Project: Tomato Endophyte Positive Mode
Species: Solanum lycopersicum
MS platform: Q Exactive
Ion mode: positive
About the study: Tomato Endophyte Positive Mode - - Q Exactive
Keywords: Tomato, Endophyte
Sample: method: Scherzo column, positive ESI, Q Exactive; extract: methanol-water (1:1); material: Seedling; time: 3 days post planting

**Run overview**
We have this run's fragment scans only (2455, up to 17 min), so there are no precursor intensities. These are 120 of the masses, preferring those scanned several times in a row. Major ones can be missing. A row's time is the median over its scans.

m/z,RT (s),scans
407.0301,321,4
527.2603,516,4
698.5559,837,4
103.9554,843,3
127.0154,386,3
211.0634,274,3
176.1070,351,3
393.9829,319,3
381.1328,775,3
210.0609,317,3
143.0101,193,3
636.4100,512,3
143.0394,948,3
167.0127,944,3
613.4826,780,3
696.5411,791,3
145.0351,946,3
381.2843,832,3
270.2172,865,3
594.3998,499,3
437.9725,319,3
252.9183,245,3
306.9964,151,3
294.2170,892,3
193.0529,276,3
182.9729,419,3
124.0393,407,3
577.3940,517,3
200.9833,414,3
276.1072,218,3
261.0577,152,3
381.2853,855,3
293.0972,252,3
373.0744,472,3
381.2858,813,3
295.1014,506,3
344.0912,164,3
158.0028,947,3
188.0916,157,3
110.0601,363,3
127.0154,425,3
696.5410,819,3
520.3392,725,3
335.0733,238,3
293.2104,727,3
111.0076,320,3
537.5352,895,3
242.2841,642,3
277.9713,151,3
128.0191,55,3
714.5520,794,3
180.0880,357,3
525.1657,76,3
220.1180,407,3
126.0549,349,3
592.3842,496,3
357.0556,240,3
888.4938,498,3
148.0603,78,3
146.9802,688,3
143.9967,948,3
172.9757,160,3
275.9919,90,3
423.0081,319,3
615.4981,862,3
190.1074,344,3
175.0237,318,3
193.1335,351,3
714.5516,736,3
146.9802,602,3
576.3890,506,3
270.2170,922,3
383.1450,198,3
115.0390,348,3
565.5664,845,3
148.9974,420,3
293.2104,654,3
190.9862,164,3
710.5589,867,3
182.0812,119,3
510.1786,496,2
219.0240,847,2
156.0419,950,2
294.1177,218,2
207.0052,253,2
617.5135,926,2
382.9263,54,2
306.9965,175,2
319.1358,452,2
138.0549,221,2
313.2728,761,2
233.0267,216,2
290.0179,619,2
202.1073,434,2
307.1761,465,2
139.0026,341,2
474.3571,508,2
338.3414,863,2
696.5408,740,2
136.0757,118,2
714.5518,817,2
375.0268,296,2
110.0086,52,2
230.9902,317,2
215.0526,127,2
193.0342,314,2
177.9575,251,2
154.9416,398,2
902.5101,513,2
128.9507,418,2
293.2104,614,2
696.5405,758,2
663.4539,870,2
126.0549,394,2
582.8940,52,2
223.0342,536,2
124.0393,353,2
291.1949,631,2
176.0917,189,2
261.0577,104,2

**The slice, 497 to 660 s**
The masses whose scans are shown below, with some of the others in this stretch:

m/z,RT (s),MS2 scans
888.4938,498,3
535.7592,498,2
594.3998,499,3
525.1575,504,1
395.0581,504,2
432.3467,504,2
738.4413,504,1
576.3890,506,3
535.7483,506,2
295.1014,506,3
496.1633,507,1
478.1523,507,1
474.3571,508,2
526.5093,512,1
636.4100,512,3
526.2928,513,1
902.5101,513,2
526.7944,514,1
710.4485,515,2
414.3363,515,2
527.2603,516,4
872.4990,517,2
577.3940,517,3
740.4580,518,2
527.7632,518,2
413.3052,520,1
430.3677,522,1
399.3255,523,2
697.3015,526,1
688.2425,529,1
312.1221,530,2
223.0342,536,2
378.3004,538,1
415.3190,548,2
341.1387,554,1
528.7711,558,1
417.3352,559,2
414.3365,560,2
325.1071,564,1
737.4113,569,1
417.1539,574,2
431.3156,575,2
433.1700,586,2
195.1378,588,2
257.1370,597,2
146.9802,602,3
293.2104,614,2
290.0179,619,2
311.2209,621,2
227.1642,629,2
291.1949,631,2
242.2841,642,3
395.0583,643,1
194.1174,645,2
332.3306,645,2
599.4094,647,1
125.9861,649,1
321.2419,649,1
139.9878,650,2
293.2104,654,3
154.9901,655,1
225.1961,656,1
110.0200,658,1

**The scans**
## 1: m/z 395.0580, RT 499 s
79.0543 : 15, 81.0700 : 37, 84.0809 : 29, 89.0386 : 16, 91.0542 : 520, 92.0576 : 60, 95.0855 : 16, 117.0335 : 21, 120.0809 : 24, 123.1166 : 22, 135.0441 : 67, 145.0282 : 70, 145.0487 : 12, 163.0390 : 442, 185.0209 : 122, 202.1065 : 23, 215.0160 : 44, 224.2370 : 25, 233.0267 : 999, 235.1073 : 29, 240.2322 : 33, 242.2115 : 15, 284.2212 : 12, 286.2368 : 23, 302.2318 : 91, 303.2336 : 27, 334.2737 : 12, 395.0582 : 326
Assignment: Tentatively 2-O-caffeoylglucaric acid, O=C(C=Cc1ccc(O)c(O)c1)OC(C(=O)O)C(O)C(O)C(O)C(=O)O or a related isomer (C15H16O11, [M+Na]+). Confidence 0.52.
Chance of each structure for C15H16O11 [M+Na]+: 2-O-caffeoylglucaric acid, O=C(C=Cc1ccc(O)c(O)c1)OC(C(=O)O)C(O)C(O)C(O)C(=O)O, p=0.27 | O=C(C=Cc1ccc(O)c(O)c1)OC(=O)C(O)C(O)C(O)C(O)C(=O)O, p=0.07 | something else, p=0.66
Peaks: 91.0542 C7H7+ | 135.0441 C8H7O2+ | 145.0282 C9H5O2+ | 163.0390 C9H7O3+ | 185.0209 C9H6NaO3+ | 215.0160 C6H8NaO7+ | 233.0267 C6H10NaO8+ | 395.0582 precursor

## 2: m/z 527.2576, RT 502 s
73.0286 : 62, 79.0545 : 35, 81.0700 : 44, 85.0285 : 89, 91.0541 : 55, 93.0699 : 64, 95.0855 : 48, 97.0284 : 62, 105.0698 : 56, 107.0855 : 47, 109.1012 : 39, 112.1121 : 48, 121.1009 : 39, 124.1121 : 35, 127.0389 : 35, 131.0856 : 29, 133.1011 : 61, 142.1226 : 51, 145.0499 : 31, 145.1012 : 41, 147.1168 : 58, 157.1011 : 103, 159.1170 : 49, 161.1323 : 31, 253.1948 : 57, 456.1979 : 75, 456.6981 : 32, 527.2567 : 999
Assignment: Low-mass fragments fit 161.1323 C12H17+, 159.1170 C12H15+, 157.1011 C12H13+, 147.1168 C11H15+, 145.1012 C11H13+, 142.1226 C8H16NO+, 133.1011 C10H13+, 131.0856 C10H11+, 127.0389 C6H7O3+, 124.1121 C8H14N+, 121.1009 C9H13+, 112.1121 C7H14N+, 109.1012 C8H13+, 107.0855 C8H11+, 105.0698 C8H9+, 97.0284 C5H5O2+, 95.0855 C7H11+, 93.0699 C7H9+, 91.0541 C7H7+, 85.0285 C4H5O2+, 81.0700 C6H9+, 79.0545 C6H7+, 73.0286 C3H5O2+. Tentative formulas, best first: C29H39N2O5S+ 0.17.

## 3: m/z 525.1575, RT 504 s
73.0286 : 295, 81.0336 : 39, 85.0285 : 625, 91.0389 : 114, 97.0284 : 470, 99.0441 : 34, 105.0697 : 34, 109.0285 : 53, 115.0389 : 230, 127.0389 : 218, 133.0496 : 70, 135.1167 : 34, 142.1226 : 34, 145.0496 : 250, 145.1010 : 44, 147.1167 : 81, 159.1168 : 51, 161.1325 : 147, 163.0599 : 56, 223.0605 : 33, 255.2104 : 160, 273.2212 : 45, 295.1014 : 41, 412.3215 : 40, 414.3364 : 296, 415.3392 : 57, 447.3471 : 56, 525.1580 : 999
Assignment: Low-mass fragments fit 161.1325 C12H17+, 159.1168 C12H15+, 147.1167 C11H15+, 145.1010 C11H13+, 145.0496 C6H9O4+, 142.1226 C8H16NO+, 135.1167 C10H15+, 133.0496 C5H9O4+, 127.0389 C6H7O3+, 115.0389 C5H7O3+, 109.0285 C6H5O2+, 105.0697 C8H9+, 99.0441 C5H7O2+, 97.0284 C5H5O2+, 91.0389 C3H7O3+, 85.0285 C4H5O2+, 81.0336 C5H5O+, 73.0286 C3H5O2+.

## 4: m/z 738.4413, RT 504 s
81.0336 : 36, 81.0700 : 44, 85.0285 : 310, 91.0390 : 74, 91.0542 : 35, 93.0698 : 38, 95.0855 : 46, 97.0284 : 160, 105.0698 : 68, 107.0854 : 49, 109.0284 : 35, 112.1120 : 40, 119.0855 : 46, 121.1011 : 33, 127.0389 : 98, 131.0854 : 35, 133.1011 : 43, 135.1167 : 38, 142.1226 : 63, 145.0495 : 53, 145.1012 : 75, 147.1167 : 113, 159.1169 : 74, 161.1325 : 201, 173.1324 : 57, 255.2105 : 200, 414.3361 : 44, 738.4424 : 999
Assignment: Likely formula C39H63NO12 ([M+H]+, ion C39H64NO12+). Confidence 0.77.
Peaks: 81.0336 C5H5O+ | 81.0700 C6H9+ | 85.0285 C4H5O2+ | 91.0390 C3H7O3+ | 91.0542 C7H7+ | 93.0698 C7H9+ | 95.0855 C7H11+ | 97.0284 C5H5O2+ | 105.0698 C8H9+ | 107.0854 C8H11+ | 109.0284 C6H5O2+ | 112.1120 C7H14N+ | 119.0855 C9H11+ | 121.1011 C9H13+ | 127.0389 C6H7O3+ | 131.0854 C10H11+ | 133.1011 C10H13+ | 135.1167 C10H15+ | 142.1226 C8H16NO+ | 145.0495 C6H9O4+ | 145.1012 C11H13+ | 147.1167 C11H15+ | 159.1169 C12H15+ | 161.1325 C12H17+ | 173.1324 C13H17+ | 255.2105 C19H27+ | 414.3361 C27H44NO2+ | 738.4424 precursor

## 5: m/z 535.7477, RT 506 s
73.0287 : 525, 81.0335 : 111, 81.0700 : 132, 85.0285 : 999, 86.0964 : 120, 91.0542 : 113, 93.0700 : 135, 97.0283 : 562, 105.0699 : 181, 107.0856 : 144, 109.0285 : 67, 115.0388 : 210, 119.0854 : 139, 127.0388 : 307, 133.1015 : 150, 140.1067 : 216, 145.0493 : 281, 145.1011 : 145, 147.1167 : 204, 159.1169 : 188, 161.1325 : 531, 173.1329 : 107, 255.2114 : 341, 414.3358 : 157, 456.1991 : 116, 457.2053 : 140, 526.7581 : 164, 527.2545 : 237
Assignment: Low-mass fragments fit 173.1329 C13H17+, 161.1325 C12H17+, 159.1169 C12H15+, 147.1167 C11H15+, 145.1011 C11H13+, 140.1067 C8H14NO+, 133.1015 C10H13+, 127.0388 C6H7O3+, 119.0854 C9H11+, 115.0388 C5H7O3+, 109.0285 C6H5O2+, 107.0856 C8H11+, 105.0699 C8H9+, 97.0283 C5H5O2+, 93.0700 C7H9+, 91.0542 C7H7+, 86.0964 C5H12N+, 85.0285 C4H5O2+, 81.0700 C6H9+, 81.0335 C5H5O+, 73.0287 C3H5O2+.

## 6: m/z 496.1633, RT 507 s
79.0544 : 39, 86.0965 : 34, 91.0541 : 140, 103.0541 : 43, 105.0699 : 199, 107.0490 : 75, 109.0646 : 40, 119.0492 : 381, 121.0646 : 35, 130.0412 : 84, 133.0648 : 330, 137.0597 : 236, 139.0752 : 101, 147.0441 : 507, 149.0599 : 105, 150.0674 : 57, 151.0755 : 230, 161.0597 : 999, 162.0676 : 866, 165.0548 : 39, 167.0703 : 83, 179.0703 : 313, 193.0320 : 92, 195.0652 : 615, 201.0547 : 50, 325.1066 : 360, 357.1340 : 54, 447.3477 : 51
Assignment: Tentative formulas, best first: C23H30NO9S+ 0.68. Assuming C23H30NO9S+: fragments: 357.1340 C20H21O6+, 325.1066 C19H17O5+, 201.0547 C12H9O3+, 195.0652 C10H11O4+, 193.0320 C10H9O2S+, 179.0703 C10H11O3+, 167.0703 C9H11O3+, 161.0597 C10H9O2+, 151.0755 C9H11O2+, 149.0599 C9H9O2+, 147.0441 C9H7O2+, 139.0752 C8H11O2+, 137.0597 C8H9O2+, 133.0648 C9H9O+, 119.0492 C8H7O+, 109.0646 C7H9O+, 107.0490 C7H7O+, 105.0699 C8H9+, 103.0541 C8H7+, 91.0541 C7H7+.

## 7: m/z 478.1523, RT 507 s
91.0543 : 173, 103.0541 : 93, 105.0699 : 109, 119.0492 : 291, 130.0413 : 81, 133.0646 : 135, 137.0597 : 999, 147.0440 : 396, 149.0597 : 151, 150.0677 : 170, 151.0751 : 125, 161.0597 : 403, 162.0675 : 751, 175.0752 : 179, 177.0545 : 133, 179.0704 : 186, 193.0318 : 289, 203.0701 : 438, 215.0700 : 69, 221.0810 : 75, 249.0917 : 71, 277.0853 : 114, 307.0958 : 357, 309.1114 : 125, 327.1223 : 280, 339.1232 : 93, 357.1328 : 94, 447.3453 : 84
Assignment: Likely calcium adduct ion: CaC17H32N3O8S+. Confidence 0.52.

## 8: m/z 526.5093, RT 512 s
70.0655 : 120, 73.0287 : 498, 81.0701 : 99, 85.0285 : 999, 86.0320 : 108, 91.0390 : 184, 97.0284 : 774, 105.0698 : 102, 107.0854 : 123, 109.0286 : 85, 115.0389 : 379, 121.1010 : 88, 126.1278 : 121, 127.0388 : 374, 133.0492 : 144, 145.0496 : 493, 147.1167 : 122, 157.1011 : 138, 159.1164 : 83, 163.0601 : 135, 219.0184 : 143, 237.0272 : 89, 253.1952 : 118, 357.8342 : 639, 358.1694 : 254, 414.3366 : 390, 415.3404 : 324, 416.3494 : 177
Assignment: Low-mass fragments fit 163.0601 C6H11O5+, 159.1164 C12H15+, 157.1011 C12H13+, 147.1167 C11H15+, 145.0496 C6H9O4+, 127.0388 C6H7O3+, 126.1278 C8H16N+, 121.1010 C9H13+, 115.0389 C5H7O3+, 109.0286 C6H5O2+, 107.0854 C8H11+, 105.0698 C8H9+, 97.0284 C5H5O2+, 91.0390 C3H7O3+, 85.0285 C4H5O2+, 81.0701 C6H9+, 73.0287 C3H5O2+, 70.0655 C4H8N+.

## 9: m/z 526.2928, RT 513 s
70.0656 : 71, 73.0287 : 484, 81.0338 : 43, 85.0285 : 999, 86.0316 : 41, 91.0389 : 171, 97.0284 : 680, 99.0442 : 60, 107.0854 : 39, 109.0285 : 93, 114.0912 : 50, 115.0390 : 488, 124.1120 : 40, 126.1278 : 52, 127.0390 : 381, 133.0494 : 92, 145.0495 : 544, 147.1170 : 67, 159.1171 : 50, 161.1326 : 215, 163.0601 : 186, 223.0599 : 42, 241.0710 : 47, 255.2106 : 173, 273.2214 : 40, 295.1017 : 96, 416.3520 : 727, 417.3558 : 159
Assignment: Low-mass fragments fit 163.0601 C6H11O5+, 161.1326 C12H17+, 159.1171 C12H15+, 147.1170 C11H15+, 145.0495 C6H9O4+, 127.0390 C6H7O3+, 126.1278 C8H16N+, 115.0390 C5H7O3+, 114.0912 C6H12NO+, 109.0285 C6H5O2+, 99.0442 C5H7O2+, 97.0284 C5H5O2+, 91.0389 C3H7O3+, 85.0285 C4H5O2+, 73.0287 C3H5O2+, 70.0656 C4H8N+.

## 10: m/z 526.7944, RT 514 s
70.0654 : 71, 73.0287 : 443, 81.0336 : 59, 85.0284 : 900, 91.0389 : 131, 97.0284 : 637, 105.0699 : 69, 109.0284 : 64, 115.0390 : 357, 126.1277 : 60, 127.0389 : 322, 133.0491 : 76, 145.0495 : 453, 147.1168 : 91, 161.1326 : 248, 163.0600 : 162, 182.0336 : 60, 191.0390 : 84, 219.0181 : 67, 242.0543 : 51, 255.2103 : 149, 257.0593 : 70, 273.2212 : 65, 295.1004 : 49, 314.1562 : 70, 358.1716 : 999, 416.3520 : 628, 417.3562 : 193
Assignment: Low-mass fragments fit 161.1326 C12H17+, 147.1168 C11H15+, 145.0495 C6H9O4+, 127.0389 C6H7O3+, 126.1277 C8H16N+, 115.0390 C5H7O3+, 109.0284 C6H5O2+, 105.0699 C8H9+, 97.0284 C5H5O2+, 91.0389 C3H7O3+, 85.0284 C4H5O2+, 81.0336 C5H5O+, 73.0287 C3H5O2+, 70.0654 C4H8N+.

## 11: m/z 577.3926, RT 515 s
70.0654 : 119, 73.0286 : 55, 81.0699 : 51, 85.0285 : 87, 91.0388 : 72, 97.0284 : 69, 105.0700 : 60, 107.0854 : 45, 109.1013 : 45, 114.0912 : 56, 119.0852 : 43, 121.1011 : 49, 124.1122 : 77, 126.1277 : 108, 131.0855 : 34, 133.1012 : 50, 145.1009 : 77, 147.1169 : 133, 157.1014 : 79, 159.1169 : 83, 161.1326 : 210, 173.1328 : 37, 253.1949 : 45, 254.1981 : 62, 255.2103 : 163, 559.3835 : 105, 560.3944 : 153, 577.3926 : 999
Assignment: Tentatively 3beta-{O-glucopyranosyloxy}-22alphaN-spirosol-5-ene, CC1CCC2(NC1)OC1CC3C4CC=C5CC(OC6OC(CO)C(O)C(O)C6O)CCC5(C)C4CCC3(C)C1C2C or a related isomer (C33H53NO7, [M+H]+). Confidence 0.51. Likely class: Steroids and steroid derivatives. The selected precursor is its M+1 isotope peak.

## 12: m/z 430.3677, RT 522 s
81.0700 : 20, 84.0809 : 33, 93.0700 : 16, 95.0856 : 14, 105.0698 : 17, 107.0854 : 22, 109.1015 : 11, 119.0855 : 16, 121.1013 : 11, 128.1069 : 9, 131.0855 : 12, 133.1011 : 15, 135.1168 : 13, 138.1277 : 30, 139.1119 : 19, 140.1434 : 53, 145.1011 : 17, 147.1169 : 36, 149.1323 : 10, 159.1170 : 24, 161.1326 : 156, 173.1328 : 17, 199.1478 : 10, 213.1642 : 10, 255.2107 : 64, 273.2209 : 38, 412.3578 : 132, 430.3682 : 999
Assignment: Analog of Tomatidine (CC1CCC2(NC1)OC1CC3C4CCC5CC(O)CCC5(C)C4CCC3(C)C1C2C); mass difference +14.0157, +CH2. Ion C28H48NO2+, neutral C28H47NO2. The formula is firmer than the structure.
Peaks: 81.0700 C6H9+ | 84.0809 C5H10N+ | 93.0700 C7H9+ | 95.0856 C7H11+ | 105.0698 C8H9+ | 107.0854 C8H11+ | 109.1015 C8H13+ | 119.0855 C9H11+ | 121.1013 C9H13+ | 131.0855 C10H11+ | 133.1011 C10H13+ | 135.1168 C10H15+ | 138.1277 C9H16N+ | 140.1434 C9H18N+ | 145.1011 C11H13+ | 147.1169 C11H15+ | 149.1323 C11H17+ | 159.1170 C12H15+ | 161.1326 C12H17+ | 173.1328 C13H17+ | 199.1478 C15H19+ | 213.1642 C16H21+ | 255.2107 C19H27+ | 430.3682 precursor

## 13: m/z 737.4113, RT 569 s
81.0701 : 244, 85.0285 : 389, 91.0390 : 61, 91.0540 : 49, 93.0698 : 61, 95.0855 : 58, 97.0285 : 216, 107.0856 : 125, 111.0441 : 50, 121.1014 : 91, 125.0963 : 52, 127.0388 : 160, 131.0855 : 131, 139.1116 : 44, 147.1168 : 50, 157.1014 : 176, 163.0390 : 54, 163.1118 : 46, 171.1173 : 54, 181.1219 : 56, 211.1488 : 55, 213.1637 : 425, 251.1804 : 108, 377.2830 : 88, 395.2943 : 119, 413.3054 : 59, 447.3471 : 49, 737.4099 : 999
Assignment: Tentatively CC1CCC2(OC1)OC1CC3C4CC=C5CC(OC6OC(CO)C(OC7OC(CO)C(O)C(O)C7O)C(O)C6O)CCC5(C)C4CCC3(C)C1(O)C2C or a related isomer (C39H62O14, [M+H-H2O]+). Confidence 0.50. Likely class: Steroids and steroid derivatives.
Peaks: 81.0701 C6H9+ | 85.0285 C4H5O2+ | 91.0390 C3H7O3+ | 91.0540 C7H7+ | 93.0698 C7H9+ | 95.0855 C7H11+ | 97.0285 C5H5O2+ | 107.0856 C8H11+ | 111.0441 C6H7O2+ | 121.1014 C9H13+ | 125.0963 C8H13O+ | 127.0388 C6H7O3+ | 131.0855 C10H11+ | 139.1116 C9H15O+ | 147.1168 C11H15+ | 157.1014 C12H13+ | 163.0390 C9H7O3+ | 163.1118 C11H15O+ | 171.1173 C13H15+ | 181.1219 C11H17O2+ | 211.1488 C16H19+ | 213.1637 C16H21+ | 251.1804 C19H23+ | 377.2830 C27H37O+ | 395.2943 C27H39O2+ | 413.3054 C27H41O3+ | 447.3471 C28H47O4+ | 737.4099 precursor

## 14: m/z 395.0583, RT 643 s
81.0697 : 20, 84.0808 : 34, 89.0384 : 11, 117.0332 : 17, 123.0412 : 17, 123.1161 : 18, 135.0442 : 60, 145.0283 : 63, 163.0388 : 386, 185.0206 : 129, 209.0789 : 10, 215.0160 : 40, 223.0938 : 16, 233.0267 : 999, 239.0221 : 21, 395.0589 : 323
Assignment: [M+Na]+ of C15H16O11; best candidate, uncertain: 2-O-caffeoylglucaric acid, O=C(C=Cc1ccc(O)c(O)c1)OC(C(=O)O)C(O)C(O)C(O)C(=O)O. Confidence 0.60. Likely class: Organooxygen compounds.
Chance of each structure for C15H16O11 [M+Na]+: 2-O-caffeoylglucaric acid, O=C(C=Cc1ccc(O)c(O)c1)OC(C(=O)O)C(O)C(O)C(O)C(=O)O, p=0.60 | O=C(C=Cc1ccc(O)c(O)c1)OC(=O)C(O)C(O)C(O)C(O)C(=O)O, p=0.04 | something else, p=0.36
Peaks: 135.0442 C8H7O2+ | 145.0283 C9H5O2+ | 163.0388 C9H7O3+ | 185.0206 C9H6NaO3+ | 215.0160 C6H8NaO7+ | 233.0267 C6H10NaO8+ | 395.0589 precursor

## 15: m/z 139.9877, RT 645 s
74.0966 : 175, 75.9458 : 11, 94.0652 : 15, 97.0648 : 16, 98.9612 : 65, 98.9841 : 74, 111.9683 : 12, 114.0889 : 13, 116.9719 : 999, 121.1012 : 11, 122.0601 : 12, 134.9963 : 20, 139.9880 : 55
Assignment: Reads as inorganic or metal-containing ion. Confidence 0.80.

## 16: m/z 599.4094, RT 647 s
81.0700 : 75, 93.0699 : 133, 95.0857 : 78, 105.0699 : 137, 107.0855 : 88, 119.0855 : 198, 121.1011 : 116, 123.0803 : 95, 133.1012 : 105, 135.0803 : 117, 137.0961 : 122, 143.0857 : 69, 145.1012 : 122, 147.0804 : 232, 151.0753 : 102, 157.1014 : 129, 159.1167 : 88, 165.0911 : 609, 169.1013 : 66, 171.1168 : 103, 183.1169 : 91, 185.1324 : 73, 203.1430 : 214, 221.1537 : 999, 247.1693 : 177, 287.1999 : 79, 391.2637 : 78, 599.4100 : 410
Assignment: Tentative composition C40H55O4+. Confidence 0.81.
Peaks: 81.0700 C6H9+ | 93.0699 C7H9+ | 95.0857 C7H11+ | 105.0699 C8H9+ | 107.0855 C8H11+ | 119.0855 C9H11+ | 121.1011 C9H13+ | 123.0803 C8H11O+ | 133.1012 C10H13+ | 135.0803 C9H11O+ | 137.0961 C9H13O+ | 143.0857 C11H11+ | 145.1012 C11H13+ | 147.0804 C10H11O+ | 151.0753 C9H11O2+ | 157.1014 C12H13+ | 159.1167 C12H15+ | 165.0911 C10H13O2+ | 169.1013 C13H13+ | 171.1168 C13H15+ | 183.1169 C14H15+ | 185.1324 C14H17+ | 203.1430 C14H19O+ | 221.1537 C14H21O2+ | 247.1693 C16H23O2+ | 287.1999 C19H27O2+ | 391.2637 C27H35O2+ | 599.4100 precursor

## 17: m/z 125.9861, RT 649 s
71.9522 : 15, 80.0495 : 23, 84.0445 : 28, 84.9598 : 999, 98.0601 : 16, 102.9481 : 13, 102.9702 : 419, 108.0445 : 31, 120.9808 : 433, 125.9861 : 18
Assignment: Likely calcium adduct ion: CaC3H4NO2+. Confidence 0.65.

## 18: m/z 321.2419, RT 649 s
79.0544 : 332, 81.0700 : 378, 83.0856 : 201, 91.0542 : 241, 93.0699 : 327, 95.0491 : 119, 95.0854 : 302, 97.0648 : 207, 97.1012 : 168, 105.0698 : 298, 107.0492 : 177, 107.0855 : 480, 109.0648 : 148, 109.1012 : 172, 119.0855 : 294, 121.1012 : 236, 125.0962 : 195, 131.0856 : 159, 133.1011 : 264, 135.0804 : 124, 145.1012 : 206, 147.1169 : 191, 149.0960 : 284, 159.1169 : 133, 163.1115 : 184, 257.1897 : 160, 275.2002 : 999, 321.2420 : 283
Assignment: A weak lead: FA 18:4;O ethyl ester, C20H32O3, [M+H]+. Confidence 0.69.
Peaks: 79.0544 C6H7+ | 81.0700 C6H9+ | 83.0856 C6H11+ | 91.0542 C7H7+ | 93.0699 C7H9+ | 95.0491 C6H7O+ | 95.0854 C7H11+ | 97.0648 C6H9O+ | 97.1012 C7H13+ | 105.0698 C8H9+ | 107.0492 C7H7O+ | 107.0855 C8H11+ | 109.0648 C7H9O+ | 109.1012 C8H13+ | 119.0855 C9H11+ | 121.1012 C9H13+ | 125.0962 C8H13O+ | 131.0856 C10H11+ | 133.1011 C10H13+ | 135.0804 C9H11O+ | 145.1012 C11H13+ | 147.1169 C11H15+ | 149.0960 C10H13O+ | 159.1169 C12H15+ | 163.1115 C11H15O+ | 257.1897 C18H25O+ | 275.2002 C18H27O2+ (loss of C2H6O) | 321.2420 precursor

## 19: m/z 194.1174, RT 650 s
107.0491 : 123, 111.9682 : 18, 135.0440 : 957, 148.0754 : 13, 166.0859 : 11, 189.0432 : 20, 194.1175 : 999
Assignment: Tentatively (4-carboxyphenyl)methyl-trimethylazanium, C[N+](C)(C)Cc1ccc(C(=O)O)cc1 or a related isomer (C11H16NO2, [M]+). Confidence 0.52.
Chance of each structure for C11H16NO2 [M]+: (4-carboxyphenyl)methyl-trimethylazanium, C[N+](C)(C)Cc1ccc(C(=O)O)cc1, p=0.45 | (3-carboxyphenyl)methyl-trimethylazanium, C[N+](C)(C)Cc1cccc(C(=O)O)c1, p=0.06 | something else, p=0.49
Peaks: 107.0491 C7H7O+ (loss of C4H9NO) | 135.0440 C8H7O2+ (loss of C3H9N) | 194.1175 precursor

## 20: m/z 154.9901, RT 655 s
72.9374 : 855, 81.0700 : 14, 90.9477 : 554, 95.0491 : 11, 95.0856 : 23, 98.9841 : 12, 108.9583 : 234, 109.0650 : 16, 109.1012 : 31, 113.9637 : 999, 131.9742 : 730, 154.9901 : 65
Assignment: Reads as inorganic or metal-containing ion. Confidence 0.80.

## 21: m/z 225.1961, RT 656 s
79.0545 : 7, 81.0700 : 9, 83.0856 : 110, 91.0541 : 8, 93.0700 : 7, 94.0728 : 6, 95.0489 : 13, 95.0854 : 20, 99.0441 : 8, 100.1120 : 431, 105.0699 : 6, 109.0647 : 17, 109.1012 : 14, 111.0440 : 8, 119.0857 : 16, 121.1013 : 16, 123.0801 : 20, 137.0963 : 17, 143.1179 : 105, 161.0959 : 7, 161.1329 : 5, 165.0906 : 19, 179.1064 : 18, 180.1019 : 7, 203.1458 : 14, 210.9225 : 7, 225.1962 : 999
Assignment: [M+H]+ of C13H24N2O; best candidate, uncertain: Dicyclohexylurea, O=C(NC1CCCCC1)NC1CCCCC1. Confidence 0.69.
Chance of each structure for C13H24N2O [M+H]+: Dicyclohexylurea, O=C(NC1CCCCC1)NC1CCCCC1, p=0.69 | something else, p=0.31
Peaks: 83.0856 C6H11+ | 95.0854 C7H11+ | 100.1120 C6H14N+ | 123.0801 C8H11O+ | 143.1179 C7H15N2O+ (loss of C6H10) | 225.1962 precursor

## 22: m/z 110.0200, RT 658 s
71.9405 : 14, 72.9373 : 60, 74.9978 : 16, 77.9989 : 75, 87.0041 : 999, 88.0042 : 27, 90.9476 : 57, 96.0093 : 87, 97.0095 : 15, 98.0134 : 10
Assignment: Reads as inorganic or metal-containing ion. Confidence 0.92.

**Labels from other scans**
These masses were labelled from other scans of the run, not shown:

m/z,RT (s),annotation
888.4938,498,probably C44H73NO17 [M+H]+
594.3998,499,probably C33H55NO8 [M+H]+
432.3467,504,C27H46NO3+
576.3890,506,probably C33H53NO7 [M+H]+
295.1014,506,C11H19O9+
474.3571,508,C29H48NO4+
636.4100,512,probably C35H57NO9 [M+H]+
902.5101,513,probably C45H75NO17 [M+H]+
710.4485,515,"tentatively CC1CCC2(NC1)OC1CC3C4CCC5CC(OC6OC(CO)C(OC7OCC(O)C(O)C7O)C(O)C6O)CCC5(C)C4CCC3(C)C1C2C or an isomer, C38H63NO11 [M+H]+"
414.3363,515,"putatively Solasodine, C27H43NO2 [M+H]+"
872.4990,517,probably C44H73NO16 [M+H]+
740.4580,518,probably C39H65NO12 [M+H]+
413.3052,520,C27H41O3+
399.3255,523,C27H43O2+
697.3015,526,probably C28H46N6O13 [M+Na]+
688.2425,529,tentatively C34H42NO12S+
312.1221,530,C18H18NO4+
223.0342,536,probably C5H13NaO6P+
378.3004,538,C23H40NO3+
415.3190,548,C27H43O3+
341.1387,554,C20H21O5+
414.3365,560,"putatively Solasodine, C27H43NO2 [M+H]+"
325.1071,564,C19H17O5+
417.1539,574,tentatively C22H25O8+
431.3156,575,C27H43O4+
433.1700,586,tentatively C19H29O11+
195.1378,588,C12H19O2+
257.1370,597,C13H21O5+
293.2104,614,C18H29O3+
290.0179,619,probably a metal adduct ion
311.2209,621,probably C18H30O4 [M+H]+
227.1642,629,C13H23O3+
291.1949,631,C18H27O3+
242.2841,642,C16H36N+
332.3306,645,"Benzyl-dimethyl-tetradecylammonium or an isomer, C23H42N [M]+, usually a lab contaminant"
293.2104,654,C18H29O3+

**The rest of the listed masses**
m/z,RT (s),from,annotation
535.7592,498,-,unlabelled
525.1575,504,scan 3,unlabelled
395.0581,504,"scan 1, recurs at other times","tentatively 2-O-caffeoylglucaric acid or an isomer, C15H16O11 [M+Na]+ (perhaps background, or a peak's tail)"
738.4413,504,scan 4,probably C39H63NO12 [M+H]+
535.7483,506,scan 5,unlabelled
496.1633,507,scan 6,unlabelled
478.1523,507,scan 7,probably a calcium adduct ion
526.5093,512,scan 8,unlabelled
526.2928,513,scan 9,unlabelled
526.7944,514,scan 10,unlabelled
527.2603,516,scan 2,unlabelled
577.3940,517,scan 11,perhaps an isotope peak of C33H54NO7+
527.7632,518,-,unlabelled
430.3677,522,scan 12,C28H48NO2+
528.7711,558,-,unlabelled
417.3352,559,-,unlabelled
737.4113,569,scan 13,"tentatively CC1CCC2(OC1)OC1CC3C4CC=C5CC(OC6OC(CO)C(OC7OC(CO)C(O)C(O)C7O)C(O)C6O)CCC5(C)C4CCC3(C)C1(O)C2C or an isomer, C39H62O14 [M+H-H2O]+"
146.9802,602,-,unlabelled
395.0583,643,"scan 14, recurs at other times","tentatively 2-O-caffeoylglucaric acid, C15H16O11 [M+Na]+ (perhaps background, or a peak's tail)"
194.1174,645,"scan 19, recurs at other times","tentatively (4-carboxyphenyl)methyl-trimethylazanium or an isomer, C11H16NO2 [M]+, usually a lab contaminant (perhaps background, or a peak's tail)"
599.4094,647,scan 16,tentatively C40H55O4+
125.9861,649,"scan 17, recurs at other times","probably a calcium adduct ion (perhaps background, or a peak's tail)"
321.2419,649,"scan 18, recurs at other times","tentatively FA 18:4;O ethyl ester, C20H32O3 [M+H]+ (perhaps background, or a peak's tail)"
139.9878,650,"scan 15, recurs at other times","probably an inorganic or metal-containing ion (perhaps background, or a peak's tail)"
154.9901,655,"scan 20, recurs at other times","probably an inorganic or metal-containing ion (perhaps background, or a peak's tail)"
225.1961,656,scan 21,"tentatively Dicyclohexylurea, C13H24N2O [M+H]+, usually a lab contaminant"
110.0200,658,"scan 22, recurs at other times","probably an inorganic or metal-containing ion (perhaps background, or a peak's tail)"